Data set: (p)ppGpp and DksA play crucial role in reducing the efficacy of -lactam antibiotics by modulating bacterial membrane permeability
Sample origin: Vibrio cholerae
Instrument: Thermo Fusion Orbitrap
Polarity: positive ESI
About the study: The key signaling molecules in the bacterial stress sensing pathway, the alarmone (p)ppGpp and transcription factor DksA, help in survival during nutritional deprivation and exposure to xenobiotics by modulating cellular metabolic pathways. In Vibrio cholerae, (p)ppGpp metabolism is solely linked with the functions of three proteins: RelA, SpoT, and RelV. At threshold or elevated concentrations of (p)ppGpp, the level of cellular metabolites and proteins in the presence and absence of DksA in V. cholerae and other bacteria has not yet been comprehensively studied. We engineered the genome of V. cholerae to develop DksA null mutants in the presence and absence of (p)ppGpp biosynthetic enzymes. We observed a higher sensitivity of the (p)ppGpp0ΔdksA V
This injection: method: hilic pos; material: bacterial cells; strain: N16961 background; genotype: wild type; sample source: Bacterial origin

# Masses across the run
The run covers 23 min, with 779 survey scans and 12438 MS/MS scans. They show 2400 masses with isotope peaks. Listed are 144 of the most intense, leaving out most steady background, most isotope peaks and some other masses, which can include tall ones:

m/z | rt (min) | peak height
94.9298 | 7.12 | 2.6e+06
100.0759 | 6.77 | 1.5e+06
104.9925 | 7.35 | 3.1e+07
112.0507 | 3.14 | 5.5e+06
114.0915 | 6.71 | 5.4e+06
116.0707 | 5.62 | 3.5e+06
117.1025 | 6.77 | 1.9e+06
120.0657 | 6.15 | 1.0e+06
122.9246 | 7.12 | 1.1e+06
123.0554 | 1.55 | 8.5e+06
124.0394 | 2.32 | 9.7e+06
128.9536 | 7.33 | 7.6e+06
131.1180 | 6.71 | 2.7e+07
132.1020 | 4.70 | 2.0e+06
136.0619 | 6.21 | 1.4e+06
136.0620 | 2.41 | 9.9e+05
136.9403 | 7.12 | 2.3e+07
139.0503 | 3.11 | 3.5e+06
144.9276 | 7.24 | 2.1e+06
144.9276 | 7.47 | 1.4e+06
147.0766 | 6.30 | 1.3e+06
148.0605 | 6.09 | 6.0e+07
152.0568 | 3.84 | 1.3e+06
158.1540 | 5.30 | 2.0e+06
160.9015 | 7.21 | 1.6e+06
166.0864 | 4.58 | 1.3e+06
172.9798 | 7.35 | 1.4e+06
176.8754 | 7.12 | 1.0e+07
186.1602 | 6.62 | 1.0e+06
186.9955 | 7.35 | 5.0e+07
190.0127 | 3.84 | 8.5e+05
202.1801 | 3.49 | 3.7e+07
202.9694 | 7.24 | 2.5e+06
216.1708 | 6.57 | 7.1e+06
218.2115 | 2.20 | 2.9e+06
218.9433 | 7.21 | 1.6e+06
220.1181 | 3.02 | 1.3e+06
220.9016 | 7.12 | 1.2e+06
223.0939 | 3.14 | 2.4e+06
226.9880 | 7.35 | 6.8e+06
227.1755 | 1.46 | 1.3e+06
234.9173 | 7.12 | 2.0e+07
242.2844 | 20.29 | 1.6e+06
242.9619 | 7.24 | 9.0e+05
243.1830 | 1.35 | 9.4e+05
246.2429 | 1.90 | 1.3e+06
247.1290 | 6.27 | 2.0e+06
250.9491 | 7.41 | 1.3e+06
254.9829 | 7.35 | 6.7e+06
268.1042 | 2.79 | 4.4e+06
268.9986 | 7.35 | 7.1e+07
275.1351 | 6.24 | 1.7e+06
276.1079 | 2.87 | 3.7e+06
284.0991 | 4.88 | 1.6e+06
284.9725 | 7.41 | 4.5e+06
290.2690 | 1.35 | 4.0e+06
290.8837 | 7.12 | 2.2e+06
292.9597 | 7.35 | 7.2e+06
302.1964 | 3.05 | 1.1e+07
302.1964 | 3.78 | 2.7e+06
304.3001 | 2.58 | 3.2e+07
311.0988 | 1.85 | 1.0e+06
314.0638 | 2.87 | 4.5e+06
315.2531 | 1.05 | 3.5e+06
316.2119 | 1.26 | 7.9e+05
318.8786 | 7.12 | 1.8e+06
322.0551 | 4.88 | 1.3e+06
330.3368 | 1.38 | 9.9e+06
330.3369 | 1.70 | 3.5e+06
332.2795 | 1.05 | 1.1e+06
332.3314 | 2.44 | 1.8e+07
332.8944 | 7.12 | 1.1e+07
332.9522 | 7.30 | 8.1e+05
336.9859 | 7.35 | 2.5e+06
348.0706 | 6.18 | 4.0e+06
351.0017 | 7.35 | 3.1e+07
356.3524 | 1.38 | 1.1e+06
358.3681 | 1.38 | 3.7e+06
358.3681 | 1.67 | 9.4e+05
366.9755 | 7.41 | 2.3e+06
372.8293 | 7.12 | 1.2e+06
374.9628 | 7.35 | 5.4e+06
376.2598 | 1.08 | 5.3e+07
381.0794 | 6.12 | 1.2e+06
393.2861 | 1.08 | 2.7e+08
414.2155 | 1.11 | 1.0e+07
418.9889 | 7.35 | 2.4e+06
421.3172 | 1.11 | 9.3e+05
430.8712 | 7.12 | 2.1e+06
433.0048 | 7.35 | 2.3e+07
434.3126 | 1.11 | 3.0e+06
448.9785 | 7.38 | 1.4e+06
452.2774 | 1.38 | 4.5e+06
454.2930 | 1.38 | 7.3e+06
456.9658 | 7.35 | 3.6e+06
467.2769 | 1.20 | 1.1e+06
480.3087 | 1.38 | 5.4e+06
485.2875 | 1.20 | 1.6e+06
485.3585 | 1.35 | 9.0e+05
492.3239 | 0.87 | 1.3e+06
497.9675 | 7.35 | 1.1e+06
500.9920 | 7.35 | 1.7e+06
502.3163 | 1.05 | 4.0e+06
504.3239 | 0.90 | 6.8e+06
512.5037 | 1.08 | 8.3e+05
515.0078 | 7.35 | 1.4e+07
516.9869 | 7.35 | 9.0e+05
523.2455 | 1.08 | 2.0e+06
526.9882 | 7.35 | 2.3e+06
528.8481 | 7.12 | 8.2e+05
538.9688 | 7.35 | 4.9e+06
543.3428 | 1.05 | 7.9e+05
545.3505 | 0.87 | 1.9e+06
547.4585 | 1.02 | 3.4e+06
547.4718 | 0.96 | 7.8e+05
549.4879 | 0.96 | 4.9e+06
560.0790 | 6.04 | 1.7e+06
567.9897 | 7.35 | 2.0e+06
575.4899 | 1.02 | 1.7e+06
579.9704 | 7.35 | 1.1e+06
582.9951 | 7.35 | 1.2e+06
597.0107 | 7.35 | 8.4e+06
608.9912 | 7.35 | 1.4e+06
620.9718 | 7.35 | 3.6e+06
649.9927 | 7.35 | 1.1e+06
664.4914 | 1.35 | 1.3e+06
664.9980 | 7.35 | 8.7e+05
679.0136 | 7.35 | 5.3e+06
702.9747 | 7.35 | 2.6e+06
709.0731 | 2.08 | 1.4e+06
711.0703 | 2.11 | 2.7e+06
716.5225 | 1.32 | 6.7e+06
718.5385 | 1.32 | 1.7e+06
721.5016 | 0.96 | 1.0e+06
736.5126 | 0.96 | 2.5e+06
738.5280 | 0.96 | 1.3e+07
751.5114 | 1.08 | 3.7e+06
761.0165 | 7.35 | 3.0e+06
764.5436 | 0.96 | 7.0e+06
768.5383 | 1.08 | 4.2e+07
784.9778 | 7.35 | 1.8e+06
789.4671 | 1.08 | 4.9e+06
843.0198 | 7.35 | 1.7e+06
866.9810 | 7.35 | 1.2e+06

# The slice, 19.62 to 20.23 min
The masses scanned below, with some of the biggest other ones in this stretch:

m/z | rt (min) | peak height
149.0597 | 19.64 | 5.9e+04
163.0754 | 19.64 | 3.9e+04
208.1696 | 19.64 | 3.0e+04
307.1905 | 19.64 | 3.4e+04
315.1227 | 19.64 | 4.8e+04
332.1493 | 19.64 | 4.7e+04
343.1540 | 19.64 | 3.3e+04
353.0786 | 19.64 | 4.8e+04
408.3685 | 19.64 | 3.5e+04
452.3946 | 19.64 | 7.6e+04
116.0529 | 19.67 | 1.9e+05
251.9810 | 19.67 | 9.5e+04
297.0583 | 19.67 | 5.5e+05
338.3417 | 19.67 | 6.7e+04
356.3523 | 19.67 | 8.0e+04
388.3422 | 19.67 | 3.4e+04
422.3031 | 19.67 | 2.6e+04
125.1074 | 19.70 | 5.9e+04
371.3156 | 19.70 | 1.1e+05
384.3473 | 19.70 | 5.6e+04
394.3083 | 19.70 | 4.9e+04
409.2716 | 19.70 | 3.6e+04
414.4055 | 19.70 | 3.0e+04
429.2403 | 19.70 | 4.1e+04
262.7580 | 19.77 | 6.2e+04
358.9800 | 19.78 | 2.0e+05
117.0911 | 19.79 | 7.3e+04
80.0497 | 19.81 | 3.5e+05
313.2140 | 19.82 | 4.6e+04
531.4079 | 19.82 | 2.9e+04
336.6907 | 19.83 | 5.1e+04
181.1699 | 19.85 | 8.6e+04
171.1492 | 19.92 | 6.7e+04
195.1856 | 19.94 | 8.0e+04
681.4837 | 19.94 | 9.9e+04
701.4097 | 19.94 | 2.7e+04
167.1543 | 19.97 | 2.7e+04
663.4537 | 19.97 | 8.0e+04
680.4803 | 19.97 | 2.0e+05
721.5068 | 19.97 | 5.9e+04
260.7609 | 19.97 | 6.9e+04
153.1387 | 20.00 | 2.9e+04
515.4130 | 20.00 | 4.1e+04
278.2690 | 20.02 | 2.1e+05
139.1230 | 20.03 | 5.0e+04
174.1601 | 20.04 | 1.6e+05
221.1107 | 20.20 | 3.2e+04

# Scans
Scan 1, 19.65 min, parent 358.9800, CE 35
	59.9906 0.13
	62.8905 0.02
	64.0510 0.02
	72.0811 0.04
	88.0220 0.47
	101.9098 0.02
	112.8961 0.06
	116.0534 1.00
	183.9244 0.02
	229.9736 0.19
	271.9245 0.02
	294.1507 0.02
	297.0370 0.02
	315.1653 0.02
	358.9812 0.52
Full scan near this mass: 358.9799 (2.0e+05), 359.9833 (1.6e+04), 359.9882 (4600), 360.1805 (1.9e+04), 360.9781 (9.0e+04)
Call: Likely aluminium adduct ion: AlC15H8O7S+.

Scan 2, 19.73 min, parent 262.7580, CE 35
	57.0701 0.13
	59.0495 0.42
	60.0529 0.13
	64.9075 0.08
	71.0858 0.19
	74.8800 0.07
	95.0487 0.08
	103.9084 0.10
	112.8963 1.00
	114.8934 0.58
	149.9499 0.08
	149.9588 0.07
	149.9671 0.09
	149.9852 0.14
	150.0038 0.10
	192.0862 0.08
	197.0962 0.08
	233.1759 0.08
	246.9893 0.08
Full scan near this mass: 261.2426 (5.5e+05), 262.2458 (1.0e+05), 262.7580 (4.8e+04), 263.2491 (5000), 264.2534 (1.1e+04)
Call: Small ions: 59.0495 C3H7O+, 57.0701 C4H9+. The spectrum may be mixed.

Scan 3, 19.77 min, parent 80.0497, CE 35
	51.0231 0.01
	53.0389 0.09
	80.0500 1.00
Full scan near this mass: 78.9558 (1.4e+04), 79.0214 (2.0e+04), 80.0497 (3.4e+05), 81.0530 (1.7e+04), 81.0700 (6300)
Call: Mass differences fit HCN to 53.0389. The ion is C5H6N+.

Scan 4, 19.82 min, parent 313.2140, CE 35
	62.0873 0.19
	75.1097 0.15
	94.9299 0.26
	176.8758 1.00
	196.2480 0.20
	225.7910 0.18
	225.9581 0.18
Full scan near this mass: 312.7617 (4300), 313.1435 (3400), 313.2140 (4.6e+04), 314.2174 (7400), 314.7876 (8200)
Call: The ion is C16H34KO3+. Another ion of the same compound would help confirm this. Much of the strong signal is not assigned to this ion.

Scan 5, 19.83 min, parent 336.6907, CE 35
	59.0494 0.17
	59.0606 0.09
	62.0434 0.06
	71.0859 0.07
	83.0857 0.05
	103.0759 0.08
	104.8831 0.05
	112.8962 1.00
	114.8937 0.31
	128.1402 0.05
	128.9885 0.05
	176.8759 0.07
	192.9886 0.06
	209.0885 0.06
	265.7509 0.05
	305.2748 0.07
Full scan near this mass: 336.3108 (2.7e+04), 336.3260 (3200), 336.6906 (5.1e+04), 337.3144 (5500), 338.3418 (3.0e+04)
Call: Likely inorganic or metal-containing ion.

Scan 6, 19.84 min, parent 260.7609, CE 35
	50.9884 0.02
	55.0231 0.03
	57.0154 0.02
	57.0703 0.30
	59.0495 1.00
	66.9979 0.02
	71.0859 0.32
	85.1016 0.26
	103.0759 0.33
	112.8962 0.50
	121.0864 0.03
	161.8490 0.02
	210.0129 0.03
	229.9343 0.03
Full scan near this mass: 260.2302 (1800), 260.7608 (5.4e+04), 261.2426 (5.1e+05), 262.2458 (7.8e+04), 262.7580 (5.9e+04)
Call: Small ions: 59.0495 C3H7O+, 57.0703 C4H9+. The spectrum may be mixed.

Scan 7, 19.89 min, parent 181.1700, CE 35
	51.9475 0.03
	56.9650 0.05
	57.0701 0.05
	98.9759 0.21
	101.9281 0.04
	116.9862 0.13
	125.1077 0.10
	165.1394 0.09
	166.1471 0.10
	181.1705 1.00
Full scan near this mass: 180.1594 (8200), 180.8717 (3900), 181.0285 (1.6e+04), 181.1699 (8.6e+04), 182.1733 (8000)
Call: Mass differences fit C4H8 to 125.1077. Small ions: 165.1394 C10H17N2+, 125.1077 C7H13N2+, 57.0701 C4H9+.

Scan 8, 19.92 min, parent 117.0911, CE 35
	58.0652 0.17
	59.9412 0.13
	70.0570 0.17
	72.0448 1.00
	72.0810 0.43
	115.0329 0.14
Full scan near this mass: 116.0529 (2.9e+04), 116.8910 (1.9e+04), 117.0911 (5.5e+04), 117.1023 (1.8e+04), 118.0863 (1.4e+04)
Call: Ion C6H13O2+, likely [M+H]+ of C6H12O2; structure open. Much of the strong signal is not assigned to this ion.

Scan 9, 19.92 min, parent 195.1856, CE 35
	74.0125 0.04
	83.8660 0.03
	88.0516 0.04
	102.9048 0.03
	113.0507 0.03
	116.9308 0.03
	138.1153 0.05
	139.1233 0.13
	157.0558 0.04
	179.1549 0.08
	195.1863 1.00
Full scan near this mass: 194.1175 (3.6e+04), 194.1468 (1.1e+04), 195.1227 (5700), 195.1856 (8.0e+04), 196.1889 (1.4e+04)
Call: Mass differences fit C4H8 to 139.1233. Best ion formula, uncertain: C12H23N2+.

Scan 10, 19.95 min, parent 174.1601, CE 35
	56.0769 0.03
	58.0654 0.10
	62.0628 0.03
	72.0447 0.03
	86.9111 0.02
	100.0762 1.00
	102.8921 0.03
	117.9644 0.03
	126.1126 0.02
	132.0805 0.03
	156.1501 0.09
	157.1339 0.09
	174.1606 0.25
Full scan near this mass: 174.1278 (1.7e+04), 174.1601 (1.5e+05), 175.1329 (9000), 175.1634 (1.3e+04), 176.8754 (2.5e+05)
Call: Tentatively N-[3-(3-aminopropylamino)propyl]acetamide, CC(=O)NCCCNCCCN (C8H19N3O, [M+H]+). Likely class: Carboxylic acids and derivatives.
Structure candidates for C8H19N3O [M+H]+, most likely first:
  N-[3-(3-aminopropylamino)propyl]acetamide, CC(=O)NCCCNCCCN (51%)
  other (49%)

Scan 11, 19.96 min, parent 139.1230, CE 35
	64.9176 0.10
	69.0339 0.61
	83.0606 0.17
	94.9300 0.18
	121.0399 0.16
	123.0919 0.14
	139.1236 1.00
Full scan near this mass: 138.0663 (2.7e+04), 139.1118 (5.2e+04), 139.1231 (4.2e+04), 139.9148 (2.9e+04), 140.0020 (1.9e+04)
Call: Best ion formula, uncertain: C8H15N2+. The spectrum may be mixed.

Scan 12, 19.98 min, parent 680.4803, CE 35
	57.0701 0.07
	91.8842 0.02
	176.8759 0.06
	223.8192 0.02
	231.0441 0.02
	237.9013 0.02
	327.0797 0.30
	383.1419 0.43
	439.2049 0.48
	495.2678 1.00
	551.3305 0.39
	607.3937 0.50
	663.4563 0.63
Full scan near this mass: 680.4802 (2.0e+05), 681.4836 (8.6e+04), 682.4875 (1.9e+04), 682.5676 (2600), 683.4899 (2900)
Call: Mass differences fit NH3 to 663.4563. Likely Tris(2,4-di-tert-butylphenyl)phosphate, CC(C)(C)c1ccc(OP(=O)(Oc2ccc(C(C)(C)C)cc2C(C)(C)C)Oc2ccc(C(C)(C)C)cc2C(C)(C)C)c(C(C)(C)C)c1 (C42H63O4P, [M+NH4]+). Likely class: Organic phosphoric acids and derivatives.
Structure candidates for C42H63O4P [M+NH4]+, most likely first:
  Tris(2,4-di-tert-butylphenyl)phosphate, CC(C)(C)c1ccc(OP(=O)(Oc2ccc(C(C)(C)C)cc2C(C)(C)C)Oc2ccc(C(C)(C)C)cc2C(C)(C)C)c(C(C)(C)C)c1 (83%)
  other (17%)

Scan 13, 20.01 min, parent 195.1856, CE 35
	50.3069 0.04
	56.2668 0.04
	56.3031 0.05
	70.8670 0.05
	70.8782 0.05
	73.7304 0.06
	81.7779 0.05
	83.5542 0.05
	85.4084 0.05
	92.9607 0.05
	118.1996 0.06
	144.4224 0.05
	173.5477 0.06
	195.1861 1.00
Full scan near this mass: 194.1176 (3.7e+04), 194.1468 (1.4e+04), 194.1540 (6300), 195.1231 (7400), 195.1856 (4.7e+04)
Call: Best ion formula, uncertain: C12H23N2+. This scan alone may not settle the call.

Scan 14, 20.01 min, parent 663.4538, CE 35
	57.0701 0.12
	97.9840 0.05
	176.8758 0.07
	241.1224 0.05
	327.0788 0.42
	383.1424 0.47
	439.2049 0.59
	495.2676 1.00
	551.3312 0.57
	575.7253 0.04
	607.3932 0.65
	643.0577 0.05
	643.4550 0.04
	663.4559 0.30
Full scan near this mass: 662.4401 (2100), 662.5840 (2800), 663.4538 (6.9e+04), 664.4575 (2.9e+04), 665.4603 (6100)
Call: Comes out with scan 12, and together they fit one molecule, C42H63O4P, as [M+NH4]+ there and [M+H]+ here. C42H63O4P, [M+H]+: Tris(2,4-di-tert-butylphenyl)phosphate or an isomer (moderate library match). CC(C)(C)c1ccc(OP(=O)(Oc2ccc(C(C)(C)C)cc2C(C)(C)C)Oc2ccc(C(C)(C)C)cc2C(C)(C)C)c(C(C)(C)C)c1. Belongs to Organic phosphoric acids and derivatives.

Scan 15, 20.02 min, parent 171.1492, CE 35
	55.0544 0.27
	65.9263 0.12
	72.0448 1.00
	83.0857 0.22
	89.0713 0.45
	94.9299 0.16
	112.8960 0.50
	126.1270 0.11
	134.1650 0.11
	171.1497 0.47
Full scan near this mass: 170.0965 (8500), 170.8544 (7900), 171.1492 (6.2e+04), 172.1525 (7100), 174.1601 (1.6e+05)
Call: Mass differences fit CH3NO to 126.1270. Tentatively 3-Cyclohexyl-1,1-dimethylurea, CN(C)C(=O)NC1CCCCC1 (C9H18N2O, [M+H]+).
Structure candidates for C9H18N2O [M+H]+, most likely first:
  3-Cyclohexyl-1,1-dimethylurea, CN(C)C(=O)NC1CCCCC1 (60%)
  N,N,4,4,6-pentamethyl-5,6-dihydro-1,3-oxazin-2-amine, CC1CC(C)(C)N=C(N(C)C)O1 (5%)
  other (35%)

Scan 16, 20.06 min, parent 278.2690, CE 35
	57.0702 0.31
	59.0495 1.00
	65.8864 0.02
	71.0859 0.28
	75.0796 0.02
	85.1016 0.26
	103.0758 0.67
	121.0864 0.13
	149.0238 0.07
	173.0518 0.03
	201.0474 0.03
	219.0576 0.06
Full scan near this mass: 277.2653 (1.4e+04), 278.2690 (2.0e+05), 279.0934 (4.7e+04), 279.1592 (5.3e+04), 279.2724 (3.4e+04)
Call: [M+NH4]+ of C15H32O3; a weak lead is 1-[2-(2-methoxyethoxy)ethoxy]decane, CCCCCCCCCCOCCOCCOC or something close to it. Likely class: Organooxygen compounds.

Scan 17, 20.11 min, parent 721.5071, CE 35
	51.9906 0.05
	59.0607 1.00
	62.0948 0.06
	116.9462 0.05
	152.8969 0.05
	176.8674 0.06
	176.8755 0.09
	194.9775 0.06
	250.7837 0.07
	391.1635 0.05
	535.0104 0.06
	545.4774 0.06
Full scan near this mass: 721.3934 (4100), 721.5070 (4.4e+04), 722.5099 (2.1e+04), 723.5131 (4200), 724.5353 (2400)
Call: Best ion formula, uncertain: C44H70N2O4P+. Another ion of the same compound would help confirm this.

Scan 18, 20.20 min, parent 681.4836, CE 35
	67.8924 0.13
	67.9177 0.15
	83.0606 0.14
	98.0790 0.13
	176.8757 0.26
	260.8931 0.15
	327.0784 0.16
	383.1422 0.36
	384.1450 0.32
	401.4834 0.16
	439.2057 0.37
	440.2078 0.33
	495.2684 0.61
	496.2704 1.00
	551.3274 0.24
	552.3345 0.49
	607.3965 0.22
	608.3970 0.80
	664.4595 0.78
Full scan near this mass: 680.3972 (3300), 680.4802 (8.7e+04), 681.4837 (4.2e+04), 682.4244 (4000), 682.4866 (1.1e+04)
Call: Mass differences fit NH3 to 664.4595. Best ion formula, uncertain: C42H67NO4P+. The selected precursor is its M+1 isotope peak.

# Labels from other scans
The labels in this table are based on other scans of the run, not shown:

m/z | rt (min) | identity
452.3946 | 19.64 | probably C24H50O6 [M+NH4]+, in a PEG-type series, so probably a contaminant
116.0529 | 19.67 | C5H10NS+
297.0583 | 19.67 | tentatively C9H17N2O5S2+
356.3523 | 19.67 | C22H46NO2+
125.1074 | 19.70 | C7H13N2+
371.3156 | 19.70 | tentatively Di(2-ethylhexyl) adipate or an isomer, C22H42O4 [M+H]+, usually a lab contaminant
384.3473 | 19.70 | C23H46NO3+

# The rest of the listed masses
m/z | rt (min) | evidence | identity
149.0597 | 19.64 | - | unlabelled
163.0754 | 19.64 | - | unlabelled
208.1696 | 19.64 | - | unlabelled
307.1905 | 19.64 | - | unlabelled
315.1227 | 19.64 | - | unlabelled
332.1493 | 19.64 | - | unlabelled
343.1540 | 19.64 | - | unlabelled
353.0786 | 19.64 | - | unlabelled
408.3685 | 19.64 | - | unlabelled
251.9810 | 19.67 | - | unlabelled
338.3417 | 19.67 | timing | probably [M+H-H2O]+ of the molecule that gives 356.3523 (C22H45NO2)
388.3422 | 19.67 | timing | probably [M+NH4]+ of the molecule that gives 371.3156 (tentatively Di(2-ethylhexyl) adipate or an isomer), usually a lab contaminant
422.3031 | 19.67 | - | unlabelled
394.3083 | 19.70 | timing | probably [M+K]+ of the molecule that gives 356.3523 (C22H45NO2)
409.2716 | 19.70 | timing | probably [M+K]+ of the molecule that gives 371.3156 (tentatively Di(2-ethylhexyl) adipate or an isomer), usually a lab contaminant
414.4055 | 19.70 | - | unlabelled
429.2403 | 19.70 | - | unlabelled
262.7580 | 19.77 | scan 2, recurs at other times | unlabelled (perhaps background, or a peak's tail)
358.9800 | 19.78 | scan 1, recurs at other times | probably an aluminium adduct ion (perhaps background, or a peak's tail)
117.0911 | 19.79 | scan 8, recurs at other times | probably C6H12O2 [M+H]+ (the spectrum may be mixed) (perhaps background, or a peak's tail)
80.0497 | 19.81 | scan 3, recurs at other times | C5H6N+ (perhaps background, or a peak's tail)
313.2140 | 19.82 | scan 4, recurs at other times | probably C16H34KO3+ (the spectrum may be mixed) (perhaps background, or a peak's tail)
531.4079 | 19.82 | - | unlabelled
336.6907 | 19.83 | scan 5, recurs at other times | probably an inorganic or metal-containing ion (perhaps background, or a peak's tail)
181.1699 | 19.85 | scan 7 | unlabelled
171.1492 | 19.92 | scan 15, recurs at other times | tentatively 3-Cyclohexyl-1,1-dimethylurea, C9H18N2O [M+H]+ (perhaps background, or a peak's tail)
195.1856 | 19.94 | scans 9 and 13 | tentatively C12H23N2+
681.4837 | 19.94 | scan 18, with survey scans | probably an isotope peak of 680.4803
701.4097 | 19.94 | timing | probably [M+K]+ of the molecule that gives 680.4803 (likely Tris(2,4-di-tert-butylphenyl)phosphate), usually a lab contaminant
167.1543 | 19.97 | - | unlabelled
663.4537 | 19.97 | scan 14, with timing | probably [M+H]+ of the molecule that gives 680.4803 (likely Tris(2,4-di-tert-butylphenyl)phosphate), usually a lab contaminant
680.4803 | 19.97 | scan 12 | likely Tris(2,4-di-tert-butylphenyl)phosphate, C42H63O4P [M+NH4]+, usually a lab contaminant
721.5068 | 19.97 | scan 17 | tentatively C44H70N2O4P+
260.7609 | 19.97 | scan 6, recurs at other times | unlabelled (perhaps background, or a peak's tail)
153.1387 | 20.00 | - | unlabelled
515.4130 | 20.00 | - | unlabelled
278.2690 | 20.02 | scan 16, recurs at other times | tentatively 1-[2-(2-methoxyethoxy)ethoxy]decane or an isomer, C15H32O3 [M+NH4]+, usually a lab contaminant (perhaps background, or a peak's tail)
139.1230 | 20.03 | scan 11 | tentatively C8H15N2+ (the spectrum may be mixed)
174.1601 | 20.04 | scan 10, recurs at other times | tentatively N-[3-(3-aminopropylamino)propyl]acetamide, C8H19N3O [M+H]+ (perhaps background, or a peak's tail)
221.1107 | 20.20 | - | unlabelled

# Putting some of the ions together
- At 19.67 min, 3 masses probably come from one molecule, C22H45NO2: 356.3523 [M+H]+, 394.3083 [M+K]+ and 338.3417 [M+H-H2O]+.
- At 19.70 min, 3 masses probably come from one molecule, tentatively Di(2-ethylhexyl) adipate or an isomer (C22H42O4), usually a lab contaminant: 371.3156 [M+H]+, 388.3422 [M+NH4]+ and 409.2716 [M+K]+.
- At 19.97 min, 3 masses probably come from one molecule, likely Tris(2,4-di-tert-butylphenyl)phosphate (C42H63O4P), usually a lab contaminant: 680.4803 [M+NH4]+, 663.4537 [M+H]+ and 701.4097 [M+K]+.